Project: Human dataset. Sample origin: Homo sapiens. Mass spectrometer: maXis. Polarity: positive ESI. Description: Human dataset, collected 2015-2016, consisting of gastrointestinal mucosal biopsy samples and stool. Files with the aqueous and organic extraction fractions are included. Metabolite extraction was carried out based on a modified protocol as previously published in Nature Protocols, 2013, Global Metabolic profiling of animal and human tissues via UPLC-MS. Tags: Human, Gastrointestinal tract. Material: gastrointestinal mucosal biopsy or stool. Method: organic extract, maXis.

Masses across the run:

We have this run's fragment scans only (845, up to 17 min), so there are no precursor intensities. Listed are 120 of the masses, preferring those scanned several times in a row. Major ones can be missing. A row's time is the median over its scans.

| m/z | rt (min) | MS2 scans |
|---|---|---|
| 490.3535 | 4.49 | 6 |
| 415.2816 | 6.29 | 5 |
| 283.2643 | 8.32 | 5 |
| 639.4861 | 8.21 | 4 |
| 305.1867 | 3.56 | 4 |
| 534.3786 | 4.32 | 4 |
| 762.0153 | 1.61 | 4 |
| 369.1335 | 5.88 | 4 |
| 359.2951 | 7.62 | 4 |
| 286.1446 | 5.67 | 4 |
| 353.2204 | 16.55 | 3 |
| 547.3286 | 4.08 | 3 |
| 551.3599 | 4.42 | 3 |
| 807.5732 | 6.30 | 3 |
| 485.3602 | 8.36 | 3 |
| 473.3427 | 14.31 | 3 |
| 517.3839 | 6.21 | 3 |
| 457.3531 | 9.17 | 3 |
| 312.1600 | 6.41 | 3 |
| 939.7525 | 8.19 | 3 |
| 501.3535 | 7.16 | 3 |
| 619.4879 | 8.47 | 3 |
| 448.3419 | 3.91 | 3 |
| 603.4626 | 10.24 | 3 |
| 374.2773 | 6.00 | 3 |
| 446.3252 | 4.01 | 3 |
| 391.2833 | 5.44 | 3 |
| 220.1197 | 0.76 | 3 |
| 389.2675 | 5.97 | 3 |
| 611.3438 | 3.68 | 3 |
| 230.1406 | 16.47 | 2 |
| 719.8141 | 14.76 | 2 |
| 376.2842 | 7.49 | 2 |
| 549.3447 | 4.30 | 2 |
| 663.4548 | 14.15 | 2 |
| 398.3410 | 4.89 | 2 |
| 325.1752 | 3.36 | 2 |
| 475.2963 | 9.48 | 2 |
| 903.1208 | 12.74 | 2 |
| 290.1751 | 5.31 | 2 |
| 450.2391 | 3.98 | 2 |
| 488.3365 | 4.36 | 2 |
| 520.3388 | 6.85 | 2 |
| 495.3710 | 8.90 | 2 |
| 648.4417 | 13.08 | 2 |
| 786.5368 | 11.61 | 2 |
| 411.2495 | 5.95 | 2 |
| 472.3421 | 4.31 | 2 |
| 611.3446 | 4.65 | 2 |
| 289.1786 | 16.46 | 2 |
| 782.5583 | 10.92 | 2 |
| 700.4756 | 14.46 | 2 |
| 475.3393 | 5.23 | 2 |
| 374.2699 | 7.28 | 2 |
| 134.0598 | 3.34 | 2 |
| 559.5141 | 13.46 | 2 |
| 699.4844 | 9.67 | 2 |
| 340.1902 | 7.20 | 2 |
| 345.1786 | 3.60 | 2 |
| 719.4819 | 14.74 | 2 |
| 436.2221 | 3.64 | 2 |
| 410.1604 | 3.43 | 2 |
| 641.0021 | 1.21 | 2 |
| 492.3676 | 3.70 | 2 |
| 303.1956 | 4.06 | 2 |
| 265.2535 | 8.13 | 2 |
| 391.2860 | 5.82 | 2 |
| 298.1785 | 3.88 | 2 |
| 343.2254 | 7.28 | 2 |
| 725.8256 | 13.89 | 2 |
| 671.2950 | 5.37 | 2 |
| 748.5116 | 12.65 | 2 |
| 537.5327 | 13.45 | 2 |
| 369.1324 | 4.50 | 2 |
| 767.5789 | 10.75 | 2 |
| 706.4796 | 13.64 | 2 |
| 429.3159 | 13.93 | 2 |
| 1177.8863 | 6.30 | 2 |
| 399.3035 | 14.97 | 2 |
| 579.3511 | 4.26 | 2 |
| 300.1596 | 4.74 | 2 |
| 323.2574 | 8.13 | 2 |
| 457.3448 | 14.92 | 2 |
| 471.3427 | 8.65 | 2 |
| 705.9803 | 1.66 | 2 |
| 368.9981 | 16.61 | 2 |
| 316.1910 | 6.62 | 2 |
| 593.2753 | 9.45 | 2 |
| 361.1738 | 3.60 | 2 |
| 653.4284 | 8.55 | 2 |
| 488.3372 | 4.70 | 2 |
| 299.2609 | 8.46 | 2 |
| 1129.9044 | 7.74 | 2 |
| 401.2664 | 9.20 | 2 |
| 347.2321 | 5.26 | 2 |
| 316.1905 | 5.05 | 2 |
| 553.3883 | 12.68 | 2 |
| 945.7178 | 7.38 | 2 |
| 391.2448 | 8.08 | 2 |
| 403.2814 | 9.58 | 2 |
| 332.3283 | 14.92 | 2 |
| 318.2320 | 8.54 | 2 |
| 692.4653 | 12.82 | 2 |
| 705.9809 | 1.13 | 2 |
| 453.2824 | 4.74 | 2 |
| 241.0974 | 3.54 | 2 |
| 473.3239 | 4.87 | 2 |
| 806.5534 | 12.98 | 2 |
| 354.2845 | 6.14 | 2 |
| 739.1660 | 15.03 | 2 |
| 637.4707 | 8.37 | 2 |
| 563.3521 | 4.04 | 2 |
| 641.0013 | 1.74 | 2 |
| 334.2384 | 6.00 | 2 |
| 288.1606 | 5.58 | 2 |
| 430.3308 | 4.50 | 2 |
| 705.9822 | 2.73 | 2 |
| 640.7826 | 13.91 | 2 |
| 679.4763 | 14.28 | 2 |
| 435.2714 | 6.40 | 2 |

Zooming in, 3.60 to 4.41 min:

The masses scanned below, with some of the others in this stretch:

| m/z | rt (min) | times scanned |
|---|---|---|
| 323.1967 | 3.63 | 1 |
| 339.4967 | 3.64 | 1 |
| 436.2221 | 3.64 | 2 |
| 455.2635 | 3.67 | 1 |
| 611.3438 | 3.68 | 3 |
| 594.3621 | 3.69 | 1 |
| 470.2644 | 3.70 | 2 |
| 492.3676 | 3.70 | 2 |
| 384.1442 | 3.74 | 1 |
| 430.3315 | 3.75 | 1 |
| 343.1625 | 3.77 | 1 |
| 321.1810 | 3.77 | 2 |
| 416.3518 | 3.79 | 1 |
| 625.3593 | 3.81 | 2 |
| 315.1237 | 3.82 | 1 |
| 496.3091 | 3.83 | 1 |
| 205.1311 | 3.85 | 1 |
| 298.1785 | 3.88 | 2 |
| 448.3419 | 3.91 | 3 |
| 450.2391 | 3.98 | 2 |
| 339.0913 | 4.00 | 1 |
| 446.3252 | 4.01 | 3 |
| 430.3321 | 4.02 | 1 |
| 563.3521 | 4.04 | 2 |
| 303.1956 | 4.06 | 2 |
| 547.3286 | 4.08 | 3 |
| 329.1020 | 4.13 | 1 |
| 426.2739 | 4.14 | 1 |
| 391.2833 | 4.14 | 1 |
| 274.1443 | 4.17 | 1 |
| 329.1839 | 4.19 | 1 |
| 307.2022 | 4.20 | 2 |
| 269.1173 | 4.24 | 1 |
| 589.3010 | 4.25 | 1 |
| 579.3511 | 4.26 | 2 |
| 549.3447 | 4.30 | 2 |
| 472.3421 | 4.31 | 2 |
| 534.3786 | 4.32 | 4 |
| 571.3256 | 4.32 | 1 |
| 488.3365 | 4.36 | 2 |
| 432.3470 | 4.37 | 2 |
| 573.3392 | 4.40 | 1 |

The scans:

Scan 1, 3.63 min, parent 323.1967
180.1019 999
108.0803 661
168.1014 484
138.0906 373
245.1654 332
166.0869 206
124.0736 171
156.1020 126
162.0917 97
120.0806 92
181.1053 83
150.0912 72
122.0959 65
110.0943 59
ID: Tentative composition C17H27N2O4+.
Fragment ions: m/z 108.0803 C7H10N+; m/z 120.0806 C8H10N+; m/z 122.0959 C8H12N+; m/z 138.0906 C8H12NO+; m/z 150.0912 C9H12NO+; m/z 156.1020 C8H14NO2+; m/z 162.0917 C10H12NO+; m/z 166.0869 C9H12NO2+; m/z 168.1014 C9H14NO2+; m/z 180.1019 C10H14NO2+; m/z 245.1654 C15H21N2O+ (C2H6O3 lost)

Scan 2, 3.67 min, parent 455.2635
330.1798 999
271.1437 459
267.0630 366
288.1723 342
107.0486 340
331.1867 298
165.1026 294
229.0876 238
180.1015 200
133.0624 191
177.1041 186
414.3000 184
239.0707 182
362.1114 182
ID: Ranked ion formulas (unconfirmed): C25H35N4O4+ 0.10.

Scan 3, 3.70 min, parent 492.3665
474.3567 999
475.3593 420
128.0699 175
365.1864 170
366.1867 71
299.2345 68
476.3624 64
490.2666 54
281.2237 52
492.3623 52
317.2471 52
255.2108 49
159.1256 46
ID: Likely formula C29H49NO5 ([M+H]+, ion C29H50NO5+). Class: Steroids and steroid derivatives.
Fragment ions: m/z 128.0699 C6H10NO2+; m/z 255.2108 C19H27+; m/z 299.2345 C21H31O+; m/z 317.2471 C21H33O2+; m/z 474.3567 C29H48NO4+ (H2O lost); m/z 492.3623 precursor

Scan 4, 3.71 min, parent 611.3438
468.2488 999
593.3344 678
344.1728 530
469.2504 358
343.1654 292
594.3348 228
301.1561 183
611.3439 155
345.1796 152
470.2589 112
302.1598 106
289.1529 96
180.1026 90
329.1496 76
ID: Likely formula C33H46N4O7 ([M+H]+, ion C33H47N4O7+). Class: Tetrapyrroles and derivatives.
Structure candidates for C33H46N4O7 [M+H]+, most likely first: CCC1C(C=C2NC(Cc3[nH]c(CC4NC(=O)C(C(C)O)=C4C)c(C)c3CCC(=O)O)=C(CCC(=O)O)C2C)NC(=O)C1C, p=0.05; CC=C1C(O)NC(Cc2[nH]c(C=c3[nH]c(=C(O)C4NC(=O)C(C)C4CC)c(C)c3CCC(=O)O)c(CCC(=O)O)c2C)C1C, p=0.05; other, p=0.90
Fragment ions: m/z 180.1026 C10H14NO2+; m/z 302.1598 C14H24NO6+; m/z 329.1496 C18H21N2O4+; m/z 593.3344 C33H45N4O6+ (H2O lost); m/z 611.3439 precursor

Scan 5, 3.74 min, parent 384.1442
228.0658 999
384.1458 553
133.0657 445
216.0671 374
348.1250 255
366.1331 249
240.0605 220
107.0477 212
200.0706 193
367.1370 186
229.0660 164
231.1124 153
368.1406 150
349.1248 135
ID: Mass differences fit H2O to 366.1331, 2 H2O to 348.1250.

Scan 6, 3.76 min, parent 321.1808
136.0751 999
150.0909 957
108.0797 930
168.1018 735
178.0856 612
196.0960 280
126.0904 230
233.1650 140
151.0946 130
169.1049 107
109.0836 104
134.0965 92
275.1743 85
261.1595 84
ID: Likely formula C17H24N2O4 ([M+H]+, ion C17H25N2O4+).
Fragment ions: m/z 108.0797 C7H10N+; m/z 126.0904 C7H12NO+; m/z 134.0965 C9H12N+; m/z 136.0751 C8H10NO+; m/z 150.0909 C9H12NO+; m/z 168.1018 C9H14NO2+; m/z 178.0856 C10H12NO2+; m/z 196.0960 C10H14NO3+; m/z 233.1650 C14H21N2O+ (C3H4O3 lost); m/z 261.1595 C15H21N2O2+ (C2H4O2 lost); m/z 275.1743 C16H23N2O2+ (CH2O2 lost)

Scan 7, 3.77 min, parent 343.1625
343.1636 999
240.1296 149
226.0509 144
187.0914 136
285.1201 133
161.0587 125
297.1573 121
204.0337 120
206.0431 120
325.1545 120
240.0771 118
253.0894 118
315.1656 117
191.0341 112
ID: Elutes with scan 6, and the two masses fit one molecule, C17H24N2O4, as [M+H]+ there and [M+Na]+ here. The ion is then C17H24N2NaO4+.
Fragment ions: m/z 191.0341 C10H7O4+; m/z 297.1573 C16H22N2NaO2+ (CH2O2 lost); m/z 315.1656 C16H24N2NaO3+ (CO lost); m/z 325.1545 C17H22N2NaO3+ (H2O lost); m/z 343.1636 precursor

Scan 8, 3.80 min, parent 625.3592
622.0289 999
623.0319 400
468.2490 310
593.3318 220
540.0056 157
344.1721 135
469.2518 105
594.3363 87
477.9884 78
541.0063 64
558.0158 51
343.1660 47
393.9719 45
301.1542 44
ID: Composition C34H49N4O7+; not identified further. A better scan would help confirm this. Some main peaks are unassigned, so the spectrum may be mixed.

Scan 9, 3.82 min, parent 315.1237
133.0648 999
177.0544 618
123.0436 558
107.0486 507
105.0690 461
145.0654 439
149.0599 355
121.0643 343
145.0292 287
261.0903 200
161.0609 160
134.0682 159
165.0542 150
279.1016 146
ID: Likely formula C18H18O5 ([M+H]+, ion C18H19O5+).
Structure candidates for C18H18O5 [M+H]+, most likely first: 5-Hydroxyenterolactone, O=C1OCC(Cc2cccc(O)c2)C1Cc1cc(O)cc(O)c1, p=0.15; 4'-Hydroxyenterolactone, O=C1OCC(Cc2ccc(O)c(O)c2)C1Cc1cccc(O)c1, p=0.09; 6-Hydroxyenterolactone, O=C1OCC(Cc2cccc(O)c2)C1Cc1cc(O)ccc1O, p=0.07; 4-Hydroxyenterolactone, O=C1OCC(Cc2cccc(O)c2)C1Cc1ccc(O)c(O)c1, p=0.05; 7-Hydroxyenterolactone, O=C1OCC(Cc2cccc(O)c2)C1C(O)c1cccc(O)c1, p=0.04; other, p=0.60
Fragment ions: m/z 105.0690 C8H9+; m/z 107.0486 C7H7O+; m/z 121.0643 C8H9O+; m/z 123.0436 C7H7O2+; m/z 133.0648 C9H9O+; m/z 145.0292 C9H5O2+; m/z 145.0654 C10H9O+; m/z 149.0599 C9H9O2+; m/z 161.0609 C10H9O2+; m/z 165.0542 C9H9O3+; m/z 177.0544 C10H9O3+; m/z 261.0903 C18H13O2+ (3 H2O lost); m/z 279.1016 C18H15O3+ (2 H2O lost)

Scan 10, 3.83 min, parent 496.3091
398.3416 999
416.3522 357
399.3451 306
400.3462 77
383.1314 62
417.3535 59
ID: Tentative composition C27H46NO5S+. Class: Steroids and steroid derivatives.
Structure candidates for C27H45NO5S [M+H]+, most likely first: CC(C)CCCC(C)C1CCC2C3CC(=NO)C4=CC(OS(=O)(=O)O)CCC4(C)C3CCC12C, p=0.08; CC1CCC2C(C)C3CCC4C(CC5C4CC(O)C4CC(OS(=O)(=O)O)CCC45C)C3CN2C1 (in silico), p=0.05; other, p=0.87
Fragment ions: m/z 398.3416 C27H44NO+ (H2O4S lost); m/z 416.3522 C27H46NO2+ (SO3 lost)

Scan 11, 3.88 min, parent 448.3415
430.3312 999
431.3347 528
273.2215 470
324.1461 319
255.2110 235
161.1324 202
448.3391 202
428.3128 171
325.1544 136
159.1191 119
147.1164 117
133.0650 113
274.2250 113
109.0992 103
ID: Tentative composition C27H46NO4+. Class: Steroids and steroid derivatives.
Fragment ions: m/z 133.0650 C9H9O+; m/z 147.1164 C11H15+; m/z 161.1324 C12H17+; m/z 255.2110 C19H27+; m/z 273.2215 C19H29O+; m/z 430.3312 C27H44NO3+ (H2O lost); m/z 448.3391 precursor

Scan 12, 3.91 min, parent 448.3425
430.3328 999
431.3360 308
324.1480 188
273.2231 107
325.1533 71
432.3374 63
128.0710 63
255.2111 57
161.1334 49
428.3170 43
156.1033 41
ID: Composition C27H46NO4+; not identified further. Class: Steroids and steroid derivatives.
Fragment ions: m/z 128.0710 C6H10NO2+; m/z 156.1033 C8H14NO2+; m/z 161.1334 C12H17+; m/z 255.2111 C19H27+; m/z 273.2231 C19H29O+; m/z 430.3328 C27H44NO3+ (H2O lost)

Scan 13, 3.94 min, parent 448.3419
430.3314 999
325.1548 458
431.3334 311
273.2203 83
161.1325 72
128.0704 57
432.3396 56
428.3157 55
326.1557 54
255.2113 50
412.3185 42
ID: Composition C27H46NO4+; not identified further. Class: Steroids and steroid derivatives.
Fragment ions: m/z 128.0704 C6H10NO2+; m/z 161.1325 C12H17+; m/z 255.2113 C19H27+; m/z 273.2203 C19H29O+; m/z 412.3185 C27H42NO2+ (2 H2O lost); m/z 430.3314 C27H44NO3+ (H2O lost)

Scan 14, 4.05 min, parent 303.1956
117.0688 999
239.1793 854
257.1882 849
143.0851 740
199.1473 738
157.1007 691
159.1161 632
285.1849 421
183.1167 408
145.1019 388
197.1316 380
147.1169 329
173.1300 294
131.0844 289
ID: Level 3: related to the [M+H-H2O]+ ion of a known compound, CC1(C(=O)O)CCCC2(C)C1CCC13CC(CCC21)C1(CO)OC31, with -CH2 (-14.0157 Da). That gives C19H27O3+. The formula is firmer than the structure.
Fragment ions: m/z 117.0688 C9H9+; m/z 131.0844 C10H11+; m/z 143.0851 C11H11+; m/z 145.1019 C11H13+; m/z 147.1169 C11H15+; m/z 157.1007 C12H13+; m/z 159.1161 C12H15+; m/z 183.1167 C14H15+; m/z 197.1316 C15H17+; m/z 199.1473 C15H19+; m/z 239.1793 C18H23+ (CH2O2 + H2O lost); m/z 257.1882 C18H25O+ (CH2O2 lost); m/z 285.1849 C19H25O2+ (H2O lost)

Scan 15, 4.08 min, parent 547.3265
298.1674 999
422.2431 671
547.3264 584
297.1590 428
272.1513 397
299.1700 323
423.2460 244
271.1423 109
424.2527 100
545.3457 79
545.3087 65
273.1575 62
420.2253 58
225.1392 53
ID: Tentative composition C32H43N4O4+. Class: Tetrapyrroles and derivatives. A better scan would help confirm this.
Fragment ions: m/z 225.1392 C15H17N2+; m/z 297.1590 C18H21N2O2+; m/z 420.2253 C25H30N3O3+; m/z 547.3264 precursor

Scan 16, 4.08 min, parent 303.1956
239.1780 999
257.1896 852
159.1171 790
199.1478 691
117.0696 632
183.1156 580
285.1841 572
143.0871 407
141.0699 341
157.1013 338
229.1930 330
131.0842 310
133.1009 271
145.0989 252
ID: Composition C19H27O3+; not identified further.
Fragment ions: m/z 117.0696 C9H9+; m/z 131.0842 C10H11+; m/z 133.1009 C10H13+; m/z 141.0699 C11H9+; m/z 157.1013 C12H13+; m/z 159.1171 C12H15+; m/z 183.1156 C14H15+; m/z 199.1478 C15H19+; m/z 229.1930 C17H25+ (C2H2O3 lost); m/z 239.1780 C18H23+ (CH2O2 + H2O lost); m/z 257.1896 C18H25O+ (CH2O2 lost); m/z 285.1841 C19H25O2+ (H2O lost)

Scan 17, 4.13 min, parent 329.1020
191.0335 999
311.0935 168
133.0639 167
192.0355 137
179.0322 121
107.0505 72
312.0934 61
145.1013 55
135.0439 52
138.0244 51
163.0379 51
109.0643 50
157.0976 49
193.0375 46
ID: Likely formula C18H16O6 ([M+H]+, ion C18H17O6+).
Fragment ions: m/z 107.0505 C7H7O+; m/z 109.0643 C7H9O+; m/z 133.0639 C9H9O+; m/z 135.0439 C8H7O2+; m/z 145.1013 C11H13+; m/z 163.0379 C9H7O3+; m/z 179.0322 C9H7O4+; m/z 191.0335 C10H7O4+; m/z 311.0935 C18H15O5+ (H2O lost)

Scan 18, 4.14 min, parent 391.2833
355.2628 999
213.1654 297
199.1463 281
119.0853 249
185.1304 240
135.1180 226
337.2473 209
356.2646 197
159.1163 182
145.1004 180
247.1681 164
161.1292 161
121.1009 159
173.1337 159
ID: Composition C24H39O4+; not identified further. Class: Steroids and steroid derivatives.
Fragment ions: m/z 119.0853 C9H11+; m/z 121.1009 C9H13+; m/z 135.1180 C10H15+; m/z 145.1004 C11H13+; m/z 159.1163 C12H15+; m/z 173.1337 C13H17+; m/z 185.1304 C14H17+; m/z 199.1463 C15H19+; m/z 213.1654 C16H21+; m/z 247.1681 C16H23O2+; m/z 355.2628 C24H35O2+ (2 H2O lost)

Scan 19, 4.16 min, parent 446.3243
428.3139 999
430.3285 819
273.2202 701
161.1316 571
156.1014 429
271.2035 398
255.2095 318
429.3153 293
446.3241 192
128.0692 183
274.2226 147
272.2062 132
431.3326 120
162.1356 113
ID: Composition C27H44NO4+; not identified further. Class: Steroids and steroid derivatives.
Fragment ions: m/z 128.0692 C6H10NO2+; m/z 156.1014 C8H14NO2+; m/z 161.1316 C12H17+; m/z 255.2095 C19H27+; m/z 271.2035 C19H27O+; m/z 273.2202 C19H29O+; m/z 428.3139 C27H42NO3+ (H2O lost); m/z 446.3241 precursor

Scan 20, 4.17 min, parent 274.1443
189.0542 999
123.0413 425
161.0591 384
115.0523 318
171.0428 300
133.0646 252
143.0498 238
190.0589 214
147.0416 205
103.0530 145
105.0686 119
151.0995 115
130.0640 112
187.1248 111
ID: Likely formula C16H19NO3 ([M+H]+, ion C16H20NO3+).
Structure candidates for C16H19NO3 [M+H]+, most likely first: O=C(C=CC=Cc1ccc(O)c(O)c1)N1CCCCC1, p=0.20; other, p=0.80
Fragment ions: m/z 103.0530 C8H7+; m/z 105.0686 C8H9+; m/z 130.0640 C9H8N+; m/z 133.0646 C9H9O+; m/z 143.0498 C10H7O+; m/z 161.0591 C10H9O2+; m/z 171.0428 C11H7O2+; m/z 189.0542 C11H9O3+ (C5H11N lost)

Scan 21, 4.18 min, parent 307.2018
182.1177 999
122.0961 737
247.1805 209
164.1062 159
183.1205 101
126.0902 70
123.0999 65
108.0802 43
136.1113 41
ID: Tentative composition C17H27N2O3+.
Fragment ions: m/z 108.0802 C7H10N+; m/z 122.0961 C8H12N+; m/z 126.0902 C7H12NO+; m/z 136.1113 C9H14N+; m/z 164.1062 C10H14NO+; m/z 182.1177 C10H16NO2+; m/z 247.1805 C15H23N2O+ (C2H4O2 lost)

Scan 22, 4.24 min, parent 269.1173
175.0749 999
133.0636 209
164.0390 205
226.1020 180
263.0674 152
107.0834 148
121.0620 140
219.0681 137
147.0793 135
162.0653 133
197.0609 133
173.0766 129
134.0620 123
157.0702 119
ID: Tentative composition C17H17O3+. Some main peaks are unassigned, so the spectrum may be mixed.

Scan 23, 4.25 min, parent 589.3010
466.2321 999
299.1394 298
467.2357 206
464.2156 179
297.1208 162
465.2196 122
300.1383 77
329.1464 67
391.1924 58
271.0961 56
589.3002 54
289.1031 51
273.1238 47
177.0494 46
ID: Likely formula C33H40N4O6 ([M+H]+, ion C33H41N4O6+). Class: Tetrapyrroles and derivatives.
Structure candidates for C33H40N4O6 [M+H]+, most likely first: CC=C1C(=CC2=NC(=Cc3[nH]c(CC4NC(=O)C(CC)=C4C)c(C)c3CCC(=O)O)C(CCC(=O)O)=C2C)NC(=O)C1C (in silico), p=0.12; other, p=0.88
Fragment ions: m/z 177.0494 C5H9N2O5+; m/z 273.1238 C15H17N2O3+; m/z 289.1031 C23H13+; m/z 299.1394 C17H19N2O3+; m/z 300.1383 C21H18NO+; m/z 464.2156 C26H30N3O5+; m/z 465.2196 C30H29N2O3+; m/z 466.2321 C26H32N3O5+; m/z 589.3002 precursor

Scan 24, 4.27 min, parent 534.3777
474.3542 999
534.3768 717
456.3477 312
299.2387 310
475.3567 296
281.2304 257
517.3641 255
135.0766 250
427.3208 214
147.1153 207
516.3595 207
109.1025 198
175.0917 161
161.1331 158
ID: Tentative composition C31H52NO6+.

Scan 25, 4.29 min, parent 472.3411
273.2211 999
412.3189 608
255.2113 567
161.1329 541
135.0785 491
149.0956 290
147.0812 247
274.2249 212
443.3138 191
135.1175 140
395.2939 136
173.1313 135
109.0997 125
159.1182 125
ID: Composition C29H46NO4+; not identified further.
Fragment ions: m/z 109.0997 C8H13+; m/z 135.1175 C10H15+; m/z 147.0812 C10H11O+; m/z 149.0956 C10H13O+; m/z 159.1182 C12H15+; m/z 161.1329 C12H17+; m/z 173.1313 C13H17+; m/z 255.2113 C19H27+; m/z 273.2211 C19H29O+; m/z 395.2939 C27H39O2+ (C2H7NO2 lost); m/z 412.3189 C27H42NO2+ (C2H4O2 lost); m/z 443.3138 C28H43O4+ (CH3N lost)

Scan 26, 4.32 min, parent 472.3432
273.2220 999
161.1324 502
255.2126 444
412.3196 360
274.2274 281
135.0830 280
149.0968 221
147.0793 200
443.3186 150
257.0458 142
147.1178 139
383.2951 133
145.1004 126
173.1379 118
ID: Composition C29H46NO4+; not identified further.
Fragment ions: m/z 145.1004 C11H13+; m/z 147.0793 C10H11O+; m/z 147.1178 C11H15+; m/z 149.0968 C10H13O+; m/z 161.1324 C12H17+; m/z 255.2126 C19H27+; m/z 273.2220 C19H29O+; m/z 383.2951 C26H39O2+ (C3H7NO2 lost); m/z 412.3196 C27H42NO2+ (C2H4O2 lost); m/z 443.3186 C28H43O4+ (CH3N lost)

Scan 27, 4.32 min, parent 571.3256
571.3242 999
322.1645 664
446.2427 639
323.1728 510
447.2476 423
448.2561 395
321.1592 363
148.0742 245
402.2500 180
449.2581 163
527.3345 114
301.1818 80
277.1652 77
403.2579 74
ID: Tentative composition C32H44N4NaO4+.
Fragment ions: m/z 447.2476 C27H36NaO4+; m/z 527.3345 C31H44N4NaO2+ (CO2 lost); m/z 571.3242 precursor

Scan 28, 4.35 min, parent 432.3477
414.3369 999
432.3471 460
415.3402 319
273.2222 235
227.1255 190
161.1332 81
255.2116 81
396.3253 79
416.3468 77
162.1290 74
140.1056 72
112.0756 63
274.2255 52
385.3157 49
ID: Likely formula C27H45NO3 ([M+H]+, ion C27H46NO3+). Class: Steroids and steroid derivatives.
Structure candidates for C27H45NO3 [M+H]+, most likely first: CC1CNC2(OC3CC4C5CCC6CC(O)CCC6(C)C5CCC4(C)C3C2C)C(O)C1, p=0.09; CC1CNC2C(C)C3C(CC4C5CCC6CC(O)CCC6(C)C5CCC43C)OC2(O)C1, p=0.04; CC1CNC2(CC1O)OC1CC3C4CCC5CC(O)CCC5(C)C4CCC3(C)C1C2C, p=0.04; other, p=0.83
Fragment ions: m/z 112.0756 C6H10NO+; m/z 140.1056 C8H14NO+; m/z 161.1332 C12H17+; m/z 162.1290 C11H16N+; m/z 255.2116 C19H27+; m/z 273.2222 C19H29O+; m/z 396.3253 C27H42NO+ (2 H2O lost); m/z 414.3369 C27H44NO2+ (H2O lost); m/z 432.3471 precursor

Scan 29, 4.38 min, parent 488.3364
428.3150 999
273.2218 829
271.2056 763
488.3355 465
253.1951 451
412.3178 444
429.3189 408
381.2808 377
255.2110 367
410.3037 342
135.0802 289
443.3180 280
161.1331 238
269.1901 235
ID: Tentatively CC(=O)OC1CCC2(C)C(CCC3C2CCC2(C)C3CC3OC4(OCC(C)CC4=NO)C(C)C32)C1 or a related isomer (C29H45NO5, [M+H]+). Class: Steroids and steroid derivatives.
Structure candidates for C29H45NO5 [M+H]+, most likely first: CC(=O)OC1CCC2(C)C(CCC3C2CCC2(C)C3CC3OC4(OCC(C)CC4=NO)C(C)C32)C1, p=0.08; CC(=O)OC1CCC2(C)C(CCC3C2CCC2(C)C3CC3OC4(CC(C)CO4)C(=NO)C(C)C32)C1, p=0.04; other, p=0.88
Fragment ions: m/z 135.0802 C9H11O+; m/z 161.1331 C12H17+; m/z 253.1951 C19H25+; m/z 255.2110 C19H27+; m/z 269.1901 C19H25O+; m/z 271.2056 C19H27O+; m/z 273.2218 C19H29O+; m/z 381.2808 C26H37O2+; m/z 410.3037 C27H40NO2+ (C2H6O3 lost); m/z 428.3150 C27H42NO3+ (C2H4O2 lost); m/z 443.3180 C28H43O4+ (CH3NO lost); m/z 488.3355 precursor

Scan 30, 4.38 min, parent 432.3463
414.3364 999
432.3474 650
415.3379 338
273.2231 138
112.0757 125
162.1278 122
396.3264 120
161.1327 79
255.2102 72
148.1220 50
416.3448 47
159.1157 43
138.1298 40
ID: Tentatively CC1CNC2C(C)C3C(CC4C5CCC6CC(O)CCC6(C)C5CCC43C)OC2(O)C1 or a related isomer (C27H45NO3, [M+H]+). Class: Steroids and steroid derivatives.
Structure candidates for C27H45NO3 [M+H]+, most likely first: CC1CNC2C(C)C3C(CC4C5CCC6CC(O)CCC6(C)C5CCC43C)OC2(O)C1, p=0.18; CC1CNC2(CC1O)OC1CC3C4CCC5CC(O)CCC5(C)C4CCC3(C)C1C2C, p=0.06; Peimine, CC1CCC2N(C1)CC1C3CC4C(CC(O)C5CC(O)CCC54C)C3CCC1C2(C)O, p=0.03; other, p=0.73
Fragment ions: m/z 112.0757 C6H10NO+; m/z 159.1157 C12H15+; m/z 161.1327 C12H17+; m/z 162.1278 C11H16N+; m/z 255.2102 C19H27+; m/z 273.2231 C19H29O+; m/z 396.3264 C27H42NO+ (2 H2O lost); m/z 414.3364 C27H44NO2+ (H2O lost); m/z 432.3474 precursor

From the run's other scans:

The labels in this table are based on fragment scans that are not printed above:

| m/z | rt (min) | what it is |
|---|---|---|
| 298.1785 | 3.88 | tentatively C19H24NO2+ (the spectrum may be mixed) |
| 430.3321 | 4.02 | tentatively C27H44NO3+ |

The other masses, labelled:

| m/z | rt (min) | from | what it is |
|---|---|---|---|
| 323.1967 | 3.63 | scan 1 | tentatively C17H27N2O4+ |
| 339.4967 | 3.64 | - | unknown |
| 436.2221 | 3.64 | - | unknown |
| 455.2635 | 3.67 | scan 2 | unknown |
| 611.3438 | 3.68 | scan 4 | probably C33H46N4O7 [M+H]+ |
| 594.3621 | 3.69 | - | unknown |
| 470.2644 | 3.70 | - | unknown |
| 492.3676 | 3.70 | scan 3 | probably C29H49NO5 [M+H]+ |
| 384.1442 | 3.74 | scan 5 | unknown |
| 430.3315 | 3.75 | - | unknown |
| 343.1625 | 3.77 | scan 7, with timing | probably [M+Na]+ of the molecule that gives 321.1810 (C17H24N2O4) |
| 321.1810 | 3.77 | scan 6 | probably C17H24N2O4 [M+H]+ |
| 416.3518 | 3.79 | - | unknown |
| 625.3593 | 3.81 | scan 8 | probably C34H49N4O7+ (the spectrum may be mixed) |
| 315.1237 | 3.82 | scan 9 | probably C18H18O5 [M+H]+ |
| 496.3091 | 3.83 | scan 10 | tentatively C27H46NO5S+ |
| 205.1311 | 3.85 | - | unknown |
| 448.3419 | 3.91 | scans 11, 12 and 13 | tentatively C27H46NO4+ |
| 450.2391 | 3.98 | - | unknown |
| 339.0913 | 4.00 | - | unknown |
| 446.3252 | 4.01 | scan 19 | C27H44NO4+ |
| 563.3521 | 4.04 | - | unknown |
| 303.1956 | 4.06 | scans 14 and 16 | C19H27O3+ |
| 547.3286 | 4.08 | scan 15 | tentatively C32H43N4O4+ |
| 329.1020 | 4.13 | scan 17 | probably C18H16O6 [M+H]+ |
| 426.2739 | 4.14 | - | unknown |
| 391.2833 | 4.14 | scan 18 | C24H39O4+ |
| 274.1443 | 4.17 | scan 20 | probably C16H19NO3 [M+H]+ |
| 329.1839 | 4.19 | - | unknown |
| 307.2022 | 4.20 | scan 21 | tentatively C17H27N2O3+ |
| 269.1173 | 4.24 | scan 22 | tentatively C17H17O3+ (the spectrum may be mixed) |
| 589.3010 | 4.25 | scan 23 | probably C33H40N4O6 [M+H]+ |
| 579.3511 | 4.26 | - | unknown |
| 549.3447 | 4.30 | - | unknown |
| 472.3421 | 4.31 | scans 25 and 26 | C29H46NO4+ |
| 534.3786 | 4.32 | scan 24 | tentatively C31H52NO6+ |
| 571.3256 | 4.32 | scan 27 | tentatively C32H44N4NaO4+ |
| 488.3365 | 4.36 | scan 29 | tentatively CC(=O)OC1CCC2(C)C(CCC3C2CCC2(C)C3CC3OC4(OCC(C)CC4=NO)C(C)C32)C1 or an isomer, C29H45NO5 [M+H]+ |
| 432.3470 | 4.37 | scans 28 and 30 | tentatively CC1CNC2C(C)C3C(CC4C5CCC6CC(O)CCC6(C)C5CCC43C)OC2(O)C1 or an isomer, C27H45NO3 [M+H]+ |
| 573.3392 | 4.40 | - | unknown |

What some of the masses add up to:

- At 3.77 min, 2 masses probably come from one molecule, C17H24N2O4: 321.1810 [M+H]+ and 343.1625 [M+Na]+.